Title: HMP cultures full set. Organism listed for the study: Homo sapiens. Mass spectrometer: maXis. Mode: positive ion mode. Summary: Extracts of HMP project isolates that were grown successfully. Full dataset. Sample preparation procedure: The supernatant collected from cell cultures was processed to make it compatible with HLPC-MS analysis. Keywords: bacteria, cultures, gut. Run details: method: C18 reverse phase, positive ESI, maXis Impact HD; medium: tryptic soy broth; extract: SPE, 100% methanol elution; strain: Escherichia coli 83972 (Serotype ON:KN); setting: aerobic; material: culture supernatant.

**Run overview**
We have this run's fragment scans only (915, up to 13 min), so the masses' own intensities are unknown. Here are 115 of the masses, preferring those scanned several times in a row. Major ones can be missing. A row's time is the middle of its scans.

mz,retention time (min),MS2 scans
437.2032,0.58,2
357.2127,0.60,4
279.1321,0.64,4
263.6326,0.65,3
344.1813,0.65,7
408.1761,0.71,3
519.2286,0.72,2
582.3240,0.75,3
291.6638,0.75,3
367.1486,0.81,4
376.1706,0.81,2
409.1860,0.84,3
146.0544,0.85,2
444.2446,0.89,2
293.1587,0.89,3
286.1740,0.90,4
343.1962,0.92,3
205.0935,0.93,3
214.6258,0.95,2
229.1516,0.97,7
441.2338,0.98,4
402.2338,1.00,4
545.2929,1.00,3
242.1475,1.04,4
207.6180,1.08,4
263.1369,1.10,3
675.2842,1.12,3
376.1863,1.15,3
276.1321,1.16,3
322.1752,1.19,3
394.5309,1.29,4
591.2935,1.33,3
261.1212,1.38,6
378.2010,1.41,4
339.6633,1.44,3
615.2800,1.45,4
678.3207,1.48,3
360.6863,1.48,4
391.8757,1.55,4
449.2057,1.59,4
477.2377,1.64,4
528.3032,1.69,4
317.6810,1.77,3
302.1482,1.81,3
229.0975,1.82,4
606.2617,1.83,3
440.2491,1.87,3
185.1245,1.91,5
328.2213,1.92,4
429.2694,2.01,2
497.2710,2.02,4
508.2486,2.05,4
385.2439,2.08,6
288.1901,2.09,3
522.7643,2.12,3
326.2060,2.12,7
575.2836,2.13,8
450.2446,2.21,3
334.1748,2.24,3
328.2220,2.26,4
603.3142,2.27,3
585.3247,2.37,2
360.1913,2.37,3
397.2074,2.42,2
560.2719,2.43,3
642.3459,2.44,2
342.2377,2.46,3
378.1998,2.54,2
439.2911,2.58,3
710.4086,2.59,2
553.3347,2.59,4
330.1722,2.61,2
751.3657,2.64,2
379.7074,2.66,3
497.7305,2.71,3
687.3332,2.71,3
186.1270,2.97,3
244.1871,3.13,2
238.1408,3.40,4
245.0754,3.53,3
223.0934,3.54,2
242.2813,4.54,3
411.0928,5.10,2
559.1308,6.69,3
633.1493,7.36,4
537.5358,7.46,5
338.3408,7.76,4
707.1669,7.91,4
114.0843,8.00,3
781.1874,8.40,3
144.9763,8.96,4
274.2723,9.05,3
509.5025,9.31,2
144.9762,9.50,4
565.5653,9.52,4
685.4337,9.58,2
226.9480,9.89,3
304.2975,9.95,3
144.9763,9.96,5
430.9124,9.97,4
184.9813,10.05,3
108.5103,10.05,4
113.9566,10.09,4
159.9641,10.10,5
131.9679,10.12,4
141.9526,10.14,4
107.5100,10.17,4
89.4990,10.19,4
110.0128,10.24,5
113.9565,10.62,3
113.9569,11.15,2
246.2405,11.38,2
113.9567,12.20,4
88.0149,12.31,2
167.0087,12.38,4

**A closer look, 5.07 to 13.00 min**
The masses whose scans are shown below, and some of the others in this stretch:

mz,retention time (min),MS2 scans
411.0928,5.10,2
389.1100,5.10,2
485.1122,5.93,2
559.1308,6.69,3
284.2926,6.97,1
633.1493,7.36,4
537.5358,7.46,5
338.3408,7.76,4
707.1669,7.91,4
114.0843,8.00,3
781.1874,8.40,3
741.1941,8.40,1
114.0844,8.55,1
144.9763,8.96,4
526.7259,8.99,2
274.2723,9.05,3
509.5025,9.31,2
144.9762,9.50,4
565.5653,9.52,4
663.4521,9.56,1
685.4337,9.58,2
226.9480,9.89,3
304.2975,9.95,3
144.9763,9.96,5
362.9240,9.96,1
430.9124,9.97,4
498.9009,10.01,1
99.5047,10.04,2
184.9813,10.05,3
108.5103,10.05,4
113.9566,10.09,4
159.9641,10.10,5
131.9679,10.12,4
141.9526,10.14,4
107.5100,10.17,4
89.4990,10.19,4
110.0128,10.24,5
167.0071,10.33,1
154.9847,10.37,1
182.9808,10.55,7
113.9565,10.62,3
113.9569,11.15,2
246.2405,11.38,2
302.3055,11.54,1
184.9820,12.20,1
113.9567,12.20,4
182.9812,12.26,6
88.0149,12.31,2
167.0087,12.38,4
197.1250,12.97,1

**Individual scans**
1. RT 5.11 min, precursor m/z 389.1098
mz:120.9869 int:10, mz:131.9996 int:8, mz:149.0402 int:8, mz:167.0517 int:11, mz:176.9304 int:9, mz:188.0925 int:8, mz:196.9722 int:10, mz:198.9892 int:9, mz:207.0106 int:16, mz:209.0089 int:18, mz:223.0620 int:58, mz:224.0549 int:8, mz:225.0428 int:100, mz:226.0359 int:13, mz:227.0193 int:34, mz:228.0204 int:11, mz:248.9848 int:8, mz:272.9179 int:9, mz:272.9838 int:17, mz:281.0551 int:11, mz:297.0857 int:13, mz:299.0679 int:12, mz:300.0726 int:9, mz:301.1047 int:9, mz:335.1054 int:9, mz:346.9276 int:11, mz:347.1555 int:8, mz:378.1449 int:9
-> Ion formula probably C20H16F3N2O3+. A better scan would help confirm this. (p = 0.83).
Peaks: m/z 299.0679 C18H10F3O+ loss of C2H6N2O2; m/z 281.0551 C18H8F3+; m/z 227.0193 C10H4F3NO2+•; m/z 225.0428 C13H7NO3+•; m/z 167.0517 C6H9F2O3+

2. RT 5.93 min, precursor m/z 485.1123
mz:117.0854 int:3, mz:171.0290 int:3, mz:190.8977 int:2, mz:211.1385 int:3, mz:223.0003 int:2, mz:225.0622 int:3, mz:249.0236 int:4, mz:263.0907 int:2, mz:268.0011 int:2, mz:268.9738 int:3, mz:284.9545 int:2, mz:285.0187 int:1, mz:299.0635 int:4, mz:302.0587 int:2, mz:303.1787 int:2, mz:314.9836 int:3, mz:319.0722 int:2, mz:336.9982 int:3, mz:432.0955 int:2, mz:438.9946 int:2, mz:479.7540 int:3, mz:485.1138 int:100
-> Ion formula probably C23H21F3N2NaO3S+. This ion alone may not settle the call. (p = 0.77).
Peaks: m/z 485.1138 C23H21F3N2NaO3S+ (precursor); m/z 171.0290 C5H9F2O2S+

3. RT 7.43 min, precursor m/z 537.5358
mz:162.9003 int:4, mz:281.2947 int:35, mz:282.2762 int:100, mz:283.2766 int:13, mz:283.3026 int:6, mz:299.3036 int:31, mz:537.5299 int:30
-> Tentatively N-[2-(hexadecanoylamino)ethyl]hexadecanamide, CCCCCCCCCCCCCCCC(=O)NCCNC(=O)CCCCCCCCCCCCCCC or a related isomer (C34H68N2O2, [M+H]+). A better scan would help confirm this. (p = 0.58).
Peaks: m/z 537.5299 C34H69N2O2+ (precursor); m/z 299.3036 C18H39N2O+; m/z 282.2762 C18H36NO+; m/z 281.2947 C18H37N2+

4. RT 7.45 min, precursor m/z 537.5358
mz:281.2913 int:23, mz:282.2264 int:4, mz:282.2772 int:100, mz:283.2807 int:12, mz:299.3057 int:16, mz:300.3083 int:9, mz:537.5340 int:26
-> Tentatively N-[2-(hexadecanoylamino)ethyl]hexadecanamide, CCCCCCCCCCCCCCCC(=O)NCCNC(=O)CCCCCCCCCCCCCCC or a related isomer (C34H68N2O2, [M+H]+). A better scan would help confirm this. (p = 0.59).
Peaks: m/z 537.5340 C34H69N2O2+ (precursor); m/z 299.3057 C18H39N2O+; m/z 282.2772 C18H36NO+

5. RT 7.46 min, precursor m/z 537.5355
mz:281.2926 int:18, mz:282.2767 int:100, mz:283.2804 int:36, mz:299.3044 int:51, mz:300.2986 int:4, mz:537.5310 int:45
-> Tentatively N-[2-(hexadecanoylamino)ethyl]hexadecanamide, CCCCCCCCCCCCCCCC(=O)NCCNC(=O)CCCCCCCCCCCCCCC or a related isomer (C34H68N2O2, [M+H]+). A better scan would help confirm this. (p = 0.60).
Peaks: m/z 537.5310 C34H69N2O2+ (precursor); m/z 299.3044 C18H39N2O+; m/z 282.2767 C18H36NO+; m/z 281.2926 C18H37N2+

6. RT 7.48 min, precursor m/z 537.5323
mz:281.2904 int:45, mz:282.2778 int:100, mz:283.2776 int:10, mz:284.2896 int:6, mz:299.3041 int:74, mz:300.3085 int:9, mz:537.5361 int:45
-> Tentatively N-[2-(hexadecanoylamino)ethyl]hexadecanamide, CCCCCCCCCCCCCCCC(=O)NCCNC(=O)CCCCCCCCCCCCCCC or a related isomer (C34H68N2O2, [M+H]+). A better scan would help confirm this. (p = 0.56).
Peaks: m/z 537.5361 C34H69N2O2+ (precursor); m/z 299.3041 C18H39N2O+; m/z 282.2778 C18H36NO+

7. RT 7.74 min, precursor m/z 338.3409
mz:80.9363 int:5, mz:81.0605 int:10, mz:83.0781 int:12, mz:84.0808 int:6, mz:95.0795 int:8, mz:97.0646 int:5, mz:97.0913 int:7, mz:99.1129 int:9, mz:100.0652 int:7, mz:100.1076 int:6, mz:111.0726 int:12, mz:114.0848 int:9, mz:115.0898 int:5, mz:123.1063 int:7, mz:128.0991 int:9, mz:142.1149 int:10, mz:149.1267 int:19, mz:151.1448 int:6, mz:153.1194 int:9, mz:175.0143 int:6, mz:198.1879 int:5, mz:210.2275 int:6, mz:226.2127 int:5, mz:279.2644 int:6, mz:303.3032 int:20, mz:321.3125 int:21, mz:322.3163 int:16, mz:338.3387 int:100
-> Ion formula probably C22H44NO+.

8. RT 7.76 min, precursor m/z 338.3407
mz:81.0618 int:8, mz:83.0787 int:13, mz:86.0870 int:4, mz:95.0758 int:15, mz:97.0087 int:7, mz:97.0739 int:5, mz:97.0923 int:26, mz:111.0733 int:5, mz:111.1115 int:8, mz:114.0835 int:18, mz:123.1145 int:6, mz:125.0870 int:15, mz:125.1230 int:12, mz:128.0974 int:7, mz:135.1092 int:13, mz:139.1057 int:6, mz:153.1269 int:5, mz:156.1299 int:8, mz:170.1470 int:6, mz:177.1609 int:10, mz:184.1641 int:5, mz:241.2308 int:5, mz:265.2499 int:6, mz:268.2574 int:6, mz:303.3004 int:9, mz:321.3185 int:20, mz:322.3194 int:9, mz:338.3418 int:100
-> The ion is C22H44NO+. A better scan would help confirm this. Some main peaks are unassigned, so the spectrum may be mixed.

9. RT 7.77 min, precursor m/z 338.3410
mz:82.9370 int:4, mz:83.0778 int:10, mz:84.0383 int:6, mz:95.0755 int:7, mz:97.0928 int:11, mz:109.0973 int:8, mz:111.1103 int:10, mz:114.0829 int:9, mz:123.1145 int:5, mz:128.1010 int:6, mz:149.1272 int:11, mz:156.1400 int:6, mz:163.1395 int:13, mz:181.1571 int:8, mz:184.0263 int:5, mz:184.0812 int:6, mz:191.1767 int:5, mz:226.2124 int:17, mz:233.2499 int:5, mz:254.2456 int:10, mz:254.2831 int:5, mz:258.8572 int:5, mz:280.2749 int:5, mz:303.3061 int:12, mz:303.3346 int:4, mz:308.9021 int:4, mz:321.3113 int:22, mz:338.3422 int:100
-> Ion formula probably C22H44NO+.

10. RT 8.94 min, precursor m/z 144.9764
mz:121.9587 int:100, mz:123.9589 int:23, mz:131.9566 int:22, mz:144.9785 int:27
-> Likely inorganic or metal-containing ion. (p = 0.80)

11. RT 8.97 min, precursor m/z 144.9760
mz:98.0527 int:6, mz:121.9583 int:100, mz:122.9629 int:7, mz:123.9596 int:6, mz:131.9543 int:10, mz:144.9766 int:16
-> Likely inorganic or metal-containing ion. (p = 0.80)

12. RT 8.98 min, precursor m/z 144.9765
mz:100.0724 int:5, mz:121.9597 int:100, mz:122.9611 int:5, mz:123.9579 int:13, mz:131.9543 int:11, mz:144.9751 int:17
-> Likely inorganic or metal-containing ion. (p = 0.80)

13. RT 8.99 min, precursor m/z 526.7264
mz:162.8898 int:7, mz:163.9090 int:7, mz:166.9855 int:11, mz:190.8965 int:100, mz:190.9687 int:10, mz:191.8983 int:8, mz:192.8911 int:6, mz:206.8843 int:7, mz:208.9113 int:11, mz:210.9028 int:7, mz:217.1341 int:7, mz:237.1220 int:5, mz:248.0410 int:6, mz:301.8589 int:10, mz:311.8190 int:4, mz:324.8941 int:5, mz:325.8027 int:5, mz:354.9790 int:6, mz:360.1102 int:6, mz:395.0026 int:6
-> Likely inorganic or metal-containing ion. A better scan would help confirm this. (p = 0.75)

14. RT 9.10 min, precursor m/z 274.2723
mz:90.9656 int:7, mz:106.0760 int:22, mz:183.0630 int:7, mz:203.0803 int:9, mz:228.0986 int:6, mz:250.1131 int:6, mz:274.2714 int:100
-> Ion formula probably C16H36NO2+. A better scan would help confirm this.

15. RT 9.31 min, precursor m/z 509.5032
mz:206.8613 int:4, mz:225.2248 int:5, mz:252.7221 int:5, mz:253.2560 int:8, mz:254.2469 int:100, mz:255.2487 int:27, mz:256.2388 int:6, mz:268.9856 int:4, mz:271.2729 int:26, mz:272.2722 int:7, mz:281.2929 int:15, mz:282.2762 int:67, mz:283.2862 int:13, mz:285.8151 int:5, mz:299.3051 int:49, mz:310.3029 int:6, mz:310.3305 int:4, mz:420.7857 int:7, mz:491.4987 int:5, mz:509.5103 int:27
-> Likely N-[2-(tetradecanoylamino)ethyl]hexadecanamide, CCCCCCCCCCCCCCCC(=O)NCCNC(=O)CCCCCCCCCCCCC or a close isomer (C32H64N2O2, [M+H]+). (p = 0.75).
Peaks: m/z 299.3051 C18H39N2O+; m/z 282.2762 C18H36NO+; m/z 281.2929 C18H37N2+; m/z 271.2729 C16H35N2O+; m/z 254.2469 C16H32NO+

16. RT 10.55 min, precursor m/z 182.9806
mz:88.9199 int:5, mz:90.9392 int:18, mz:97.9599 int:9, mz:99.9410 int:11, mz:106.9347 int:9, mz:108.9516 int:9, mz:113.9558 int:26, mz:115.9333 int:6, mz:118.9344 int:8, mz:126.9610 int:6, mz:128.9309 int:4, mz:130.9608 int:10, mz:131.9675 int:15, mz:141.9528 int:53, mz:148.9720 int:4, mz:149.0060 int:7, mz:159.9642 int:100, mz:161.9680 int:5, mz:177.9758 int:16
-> Likely inorganic or metal-containing ion. (p = 0.80)

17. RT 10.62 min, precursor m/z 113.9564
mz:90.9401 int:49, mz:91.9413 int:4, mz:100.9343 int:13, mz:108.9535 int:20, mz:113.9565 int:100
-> Likely inorganic or metal-containing ion. (p = 0.80)

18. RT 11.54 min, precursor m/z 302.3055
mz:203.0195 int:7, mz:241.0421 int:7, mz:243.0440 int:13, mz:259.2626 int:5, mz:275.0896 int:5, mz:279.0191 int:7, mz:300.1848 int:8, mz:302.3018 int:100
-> The ion is C18H40NO2+.

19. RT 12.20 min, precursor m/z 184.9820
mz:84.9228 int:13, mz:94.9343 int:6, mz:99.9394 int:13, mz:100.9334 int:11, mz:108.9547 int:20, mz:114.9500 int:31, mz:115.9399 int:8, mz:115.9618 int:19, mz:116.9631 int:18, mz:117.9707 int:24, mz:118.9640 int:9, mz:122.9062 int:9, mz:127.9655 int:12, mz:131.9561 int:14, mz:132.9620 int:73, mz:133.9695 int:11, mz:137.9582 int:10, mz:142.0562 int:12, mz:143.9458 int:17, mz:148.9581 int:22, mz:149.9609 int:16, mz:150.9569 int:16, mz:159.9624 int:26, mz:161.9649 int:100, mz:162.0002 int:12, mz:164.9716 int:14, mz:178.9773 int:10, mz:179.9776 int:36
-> Likely inorganic or metal-containing ion. A better scan would help confirm this. (p = 0.76)

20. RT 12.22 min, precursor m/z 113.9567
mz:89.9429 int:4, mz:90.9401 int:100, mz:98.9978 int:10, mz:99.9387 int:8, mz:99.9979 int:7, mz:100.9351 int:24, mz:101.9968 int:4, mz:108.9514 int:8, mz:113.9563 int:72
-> Likely inorganic or metal-containing ion. (p = 0.80)

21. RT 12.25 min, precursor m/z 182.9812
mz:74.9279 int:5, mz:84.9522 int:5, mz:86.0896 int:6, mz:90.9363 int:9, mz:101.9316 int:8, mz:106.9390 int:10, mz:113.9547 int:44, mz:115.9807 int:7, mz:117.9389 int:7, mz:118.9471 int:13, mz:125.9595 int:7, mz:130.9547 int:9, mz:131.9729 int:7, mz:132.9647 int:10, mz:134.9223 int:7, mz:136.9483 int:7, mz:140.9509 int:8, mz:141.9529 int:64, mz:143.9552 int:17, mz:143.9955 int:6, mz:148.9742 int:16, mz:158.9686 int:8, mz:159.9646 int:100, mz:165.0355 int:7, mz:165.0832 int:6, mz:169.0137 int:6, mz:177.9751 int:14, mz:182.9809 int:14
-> Likely inorganic or metal-containing ion. (p = 0.80)

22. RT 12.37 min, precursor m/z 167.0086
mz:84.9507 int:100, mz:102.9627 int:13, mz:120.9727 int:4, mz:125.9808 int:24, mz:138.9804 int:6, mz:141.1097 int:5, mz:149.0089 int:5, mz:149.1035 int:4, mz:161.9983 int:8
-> Likely inorganic or metal-containing ion. (p = 0.80)

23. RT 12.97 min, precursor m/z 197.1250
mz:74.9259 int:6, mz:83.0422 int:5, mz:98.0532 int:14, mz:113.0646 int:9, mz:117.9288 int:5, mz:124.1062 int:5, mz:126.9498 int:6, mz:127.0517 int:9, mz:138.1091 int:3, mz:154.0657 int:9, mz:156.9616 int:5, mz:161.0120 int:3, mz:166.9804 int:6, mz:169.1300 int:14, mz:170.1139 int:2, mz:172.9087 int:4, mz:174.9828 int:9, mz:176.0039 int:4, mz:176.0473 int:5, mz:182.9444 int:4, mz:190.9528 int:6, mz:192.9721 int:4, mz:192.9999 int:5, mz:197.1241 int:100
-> Neutral losses: HCN to 170.1139, CO to 169.1300. No formula scored well. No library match.

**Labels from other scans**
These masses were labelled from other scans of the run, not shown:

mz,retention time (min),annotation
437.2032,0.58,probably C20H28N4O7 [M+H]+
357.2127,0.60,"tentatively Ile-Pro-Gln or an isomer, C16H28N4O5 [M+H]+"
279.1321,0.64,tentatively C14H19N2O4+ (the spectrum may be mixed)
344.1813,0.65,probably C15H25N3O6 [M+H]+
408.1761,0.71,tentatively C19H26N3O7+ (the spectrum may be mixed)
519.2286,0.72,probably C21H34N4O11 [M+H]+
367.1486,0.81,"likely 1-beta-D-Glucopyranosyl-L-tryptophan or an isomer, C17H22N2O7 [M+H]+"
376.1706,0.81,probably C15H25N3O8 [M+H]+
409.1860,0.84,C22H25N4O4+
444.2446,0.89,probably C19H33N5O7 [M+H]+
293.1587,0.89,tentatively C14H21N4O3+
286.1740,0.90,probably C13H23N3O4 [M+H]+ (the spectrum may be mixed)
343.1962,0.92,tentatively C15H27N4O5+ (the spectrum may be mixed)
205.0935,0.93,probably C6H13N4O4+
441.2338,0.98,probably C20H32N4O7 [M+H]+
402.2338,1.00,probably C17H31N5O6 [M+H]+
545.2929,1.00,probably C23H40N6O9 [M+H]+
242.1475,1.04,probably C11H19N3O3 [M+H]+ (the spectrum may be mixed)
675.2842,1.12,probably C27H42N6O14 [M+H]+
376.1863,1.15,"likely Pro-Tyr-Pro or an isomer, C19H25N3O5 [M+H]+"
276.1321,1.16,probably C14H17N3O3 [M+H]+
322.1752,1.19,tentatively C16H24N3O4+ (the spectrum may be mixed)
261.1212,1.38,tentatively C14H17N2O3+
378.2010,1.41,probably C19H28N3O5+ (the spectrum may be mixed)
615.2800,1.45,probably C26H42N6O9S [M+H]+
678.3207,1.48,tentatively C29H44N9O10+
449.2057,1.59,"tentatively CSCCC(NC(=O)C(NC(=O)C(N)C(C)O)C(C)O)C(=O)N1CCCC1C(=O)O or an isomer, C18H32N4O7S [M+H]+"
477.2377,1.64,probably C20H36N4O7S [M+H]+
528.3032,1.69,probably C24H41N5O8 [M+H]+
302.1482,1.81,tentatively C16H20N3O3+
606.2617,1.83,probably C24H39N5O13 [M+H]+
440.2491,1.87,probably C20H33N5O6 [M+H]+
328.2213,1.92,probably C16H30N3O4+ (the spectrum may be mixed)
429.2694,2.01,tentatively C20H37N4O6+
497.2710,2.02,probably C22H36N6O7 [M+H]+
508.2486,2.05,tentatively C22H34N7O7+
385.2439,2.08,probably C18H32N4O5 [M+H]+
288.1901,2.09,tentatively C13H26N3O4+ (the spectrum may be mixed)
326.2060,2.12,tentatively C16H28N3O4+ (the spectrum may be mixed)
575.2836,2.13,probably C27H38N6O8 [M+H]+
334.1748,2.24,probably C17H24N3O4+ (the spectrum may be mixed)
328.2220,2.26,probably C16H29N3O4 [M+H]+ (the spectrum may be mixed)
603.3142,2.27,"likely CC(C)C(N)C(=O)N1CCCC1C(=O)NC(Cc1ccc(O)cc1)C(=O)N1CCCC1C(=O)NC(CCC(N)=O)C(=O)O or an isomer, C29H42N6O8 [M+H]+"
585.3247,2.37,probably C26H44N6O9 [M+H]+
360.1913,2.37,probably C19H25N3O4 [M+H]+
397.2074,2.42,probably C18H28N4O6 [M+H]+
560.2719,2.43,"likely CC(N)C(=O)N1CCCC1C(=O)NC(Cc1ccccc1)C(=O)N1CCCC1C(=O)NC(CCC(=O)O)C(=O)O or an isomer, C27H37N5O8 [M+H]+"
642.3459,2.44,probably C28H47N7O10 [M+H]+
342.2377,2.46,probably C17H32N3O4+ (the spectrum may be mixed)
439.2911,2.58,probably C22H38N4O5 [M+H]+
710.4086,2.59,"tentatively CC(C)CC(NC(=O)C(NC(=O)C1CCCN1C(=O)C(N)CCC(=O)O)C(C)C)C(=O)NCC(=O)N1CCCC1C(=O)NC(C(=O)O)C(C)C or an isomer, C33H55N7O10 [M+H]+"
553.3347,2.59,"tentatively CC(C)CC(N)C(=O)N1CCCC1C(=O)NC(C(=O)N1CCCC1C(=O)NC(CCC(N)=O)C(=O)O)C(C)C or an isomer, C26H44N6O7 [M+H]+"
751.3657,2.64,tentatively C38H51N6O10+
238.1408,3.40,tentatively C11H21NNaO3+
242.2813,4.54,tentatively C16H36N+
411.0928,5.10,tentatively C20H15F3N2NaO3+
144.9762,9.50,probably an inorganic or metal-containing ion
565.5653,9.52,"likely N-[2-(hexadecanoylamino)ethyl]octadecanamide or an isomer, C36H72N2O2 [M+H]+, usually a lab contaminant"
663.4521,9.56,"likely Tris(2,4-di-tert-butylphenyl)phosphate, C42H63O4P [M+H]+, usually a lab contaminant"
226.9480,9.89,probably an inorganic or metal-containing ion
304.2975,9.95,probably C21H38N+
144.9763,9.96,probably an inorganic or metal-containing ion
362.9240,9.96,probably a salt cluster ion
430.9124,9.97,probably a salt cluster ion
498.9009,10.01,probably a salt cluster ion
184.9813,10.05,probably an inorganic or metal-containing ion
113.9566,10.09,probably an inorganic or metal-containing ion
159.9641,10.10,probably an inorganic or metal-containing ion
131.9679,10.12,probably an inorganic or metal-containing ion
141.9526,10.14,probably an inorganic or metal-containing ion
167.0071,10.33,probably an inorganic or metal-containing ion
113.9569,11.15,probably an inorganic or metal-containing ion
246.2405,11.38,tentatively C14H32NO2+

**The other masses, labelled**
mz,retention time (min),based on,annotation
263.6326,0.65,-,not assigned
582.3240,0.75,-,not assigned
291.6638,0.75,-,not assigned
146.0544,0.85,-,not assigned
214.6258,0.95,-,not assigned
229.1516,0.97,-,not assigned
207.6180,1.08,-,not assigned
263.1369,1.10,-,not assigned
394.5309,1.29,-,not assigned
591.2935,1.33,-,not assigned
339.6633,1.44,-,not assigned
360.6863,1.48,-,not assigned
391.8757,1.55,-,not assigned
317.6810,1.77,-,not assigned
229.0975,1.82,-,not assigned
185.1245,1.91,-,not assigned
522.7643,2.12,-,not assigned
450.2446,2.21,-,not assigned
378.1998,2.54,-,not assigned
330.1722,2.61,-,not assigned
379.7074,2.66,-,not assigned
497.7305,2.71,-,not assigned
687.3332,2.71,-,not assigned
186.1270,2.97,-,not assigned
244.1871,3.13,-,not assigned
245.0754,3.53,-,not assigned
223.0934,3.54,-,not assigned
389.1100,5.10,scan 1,tentatively C20H16F3N2O3+
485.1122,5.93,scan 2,tentatively C23H21F3N2NaO3S+
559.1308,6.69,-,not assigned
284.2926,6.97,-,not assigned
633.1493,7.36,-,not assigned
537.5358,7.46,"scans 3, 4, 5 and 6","tentatively N-[2-(hexadecanoylamino)ethyl]hexadecanamide or an isomer, C34H68N2O2 [M+H]+, usually a lab contaminant"
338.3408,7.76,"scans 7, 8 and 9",tentatively C22H44NO+
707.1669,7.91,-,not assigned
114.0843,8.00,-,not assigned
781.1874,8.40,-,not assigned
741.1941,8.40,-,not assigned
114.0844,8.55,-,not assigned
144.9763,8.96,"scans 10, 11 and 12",probably an inorganic or metal-containing ion
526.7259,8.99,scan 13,probably an inorganic or metal-containing ion
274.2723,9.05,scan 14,tentatively C16H36NO2+
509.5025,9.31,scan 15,"likely N-[2-(tetradecanoylamino)ethyl]hexadecanamide or an isomer, C32H64N2O2 [M+H]+, usually a lab contaminant"
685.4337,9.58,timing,"probably [M+Na]+ of the molecule that gives 663.4521 (likely Tris(2,4-di-tert-butylphenyl)phosphate), usually a lab contaminant"
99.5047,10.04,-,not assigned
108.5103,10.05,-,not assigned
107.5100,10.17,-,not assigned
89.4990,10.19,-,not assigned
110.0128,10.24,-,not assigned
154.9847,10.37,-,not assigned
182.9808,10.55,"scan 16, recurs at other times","probably an inorganic or metal-containing ion (perhaps background, or a peak's tail)"
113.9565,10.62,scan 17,probably an inorganic or metal-containing ion
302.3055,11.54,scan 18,probably C18H40NO2+
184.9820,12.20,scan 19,probably an inorganic or metal-containing ion
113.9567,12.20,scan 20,probably an inorganic or metal-containing ion
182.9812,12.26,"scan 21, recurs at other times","probably an inorganic or metal-containing ion (perhaps background, or a peak's tail)"
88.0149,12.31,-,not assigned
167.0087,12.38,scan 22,probably an inorganic or metal-containing ion
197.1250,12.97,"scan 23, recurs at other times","not assigned (perhaps background, or a peak's tail)"

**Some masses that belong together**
- At 9.56 min, 2 masses probably come from one molecule, likely Tris(2,4-di-tert-butylphenyl)phosphate (C42H63O4P), usually a lab contaminant: 663.4521 [M+H]+ and 685.4337 [M+Na]+.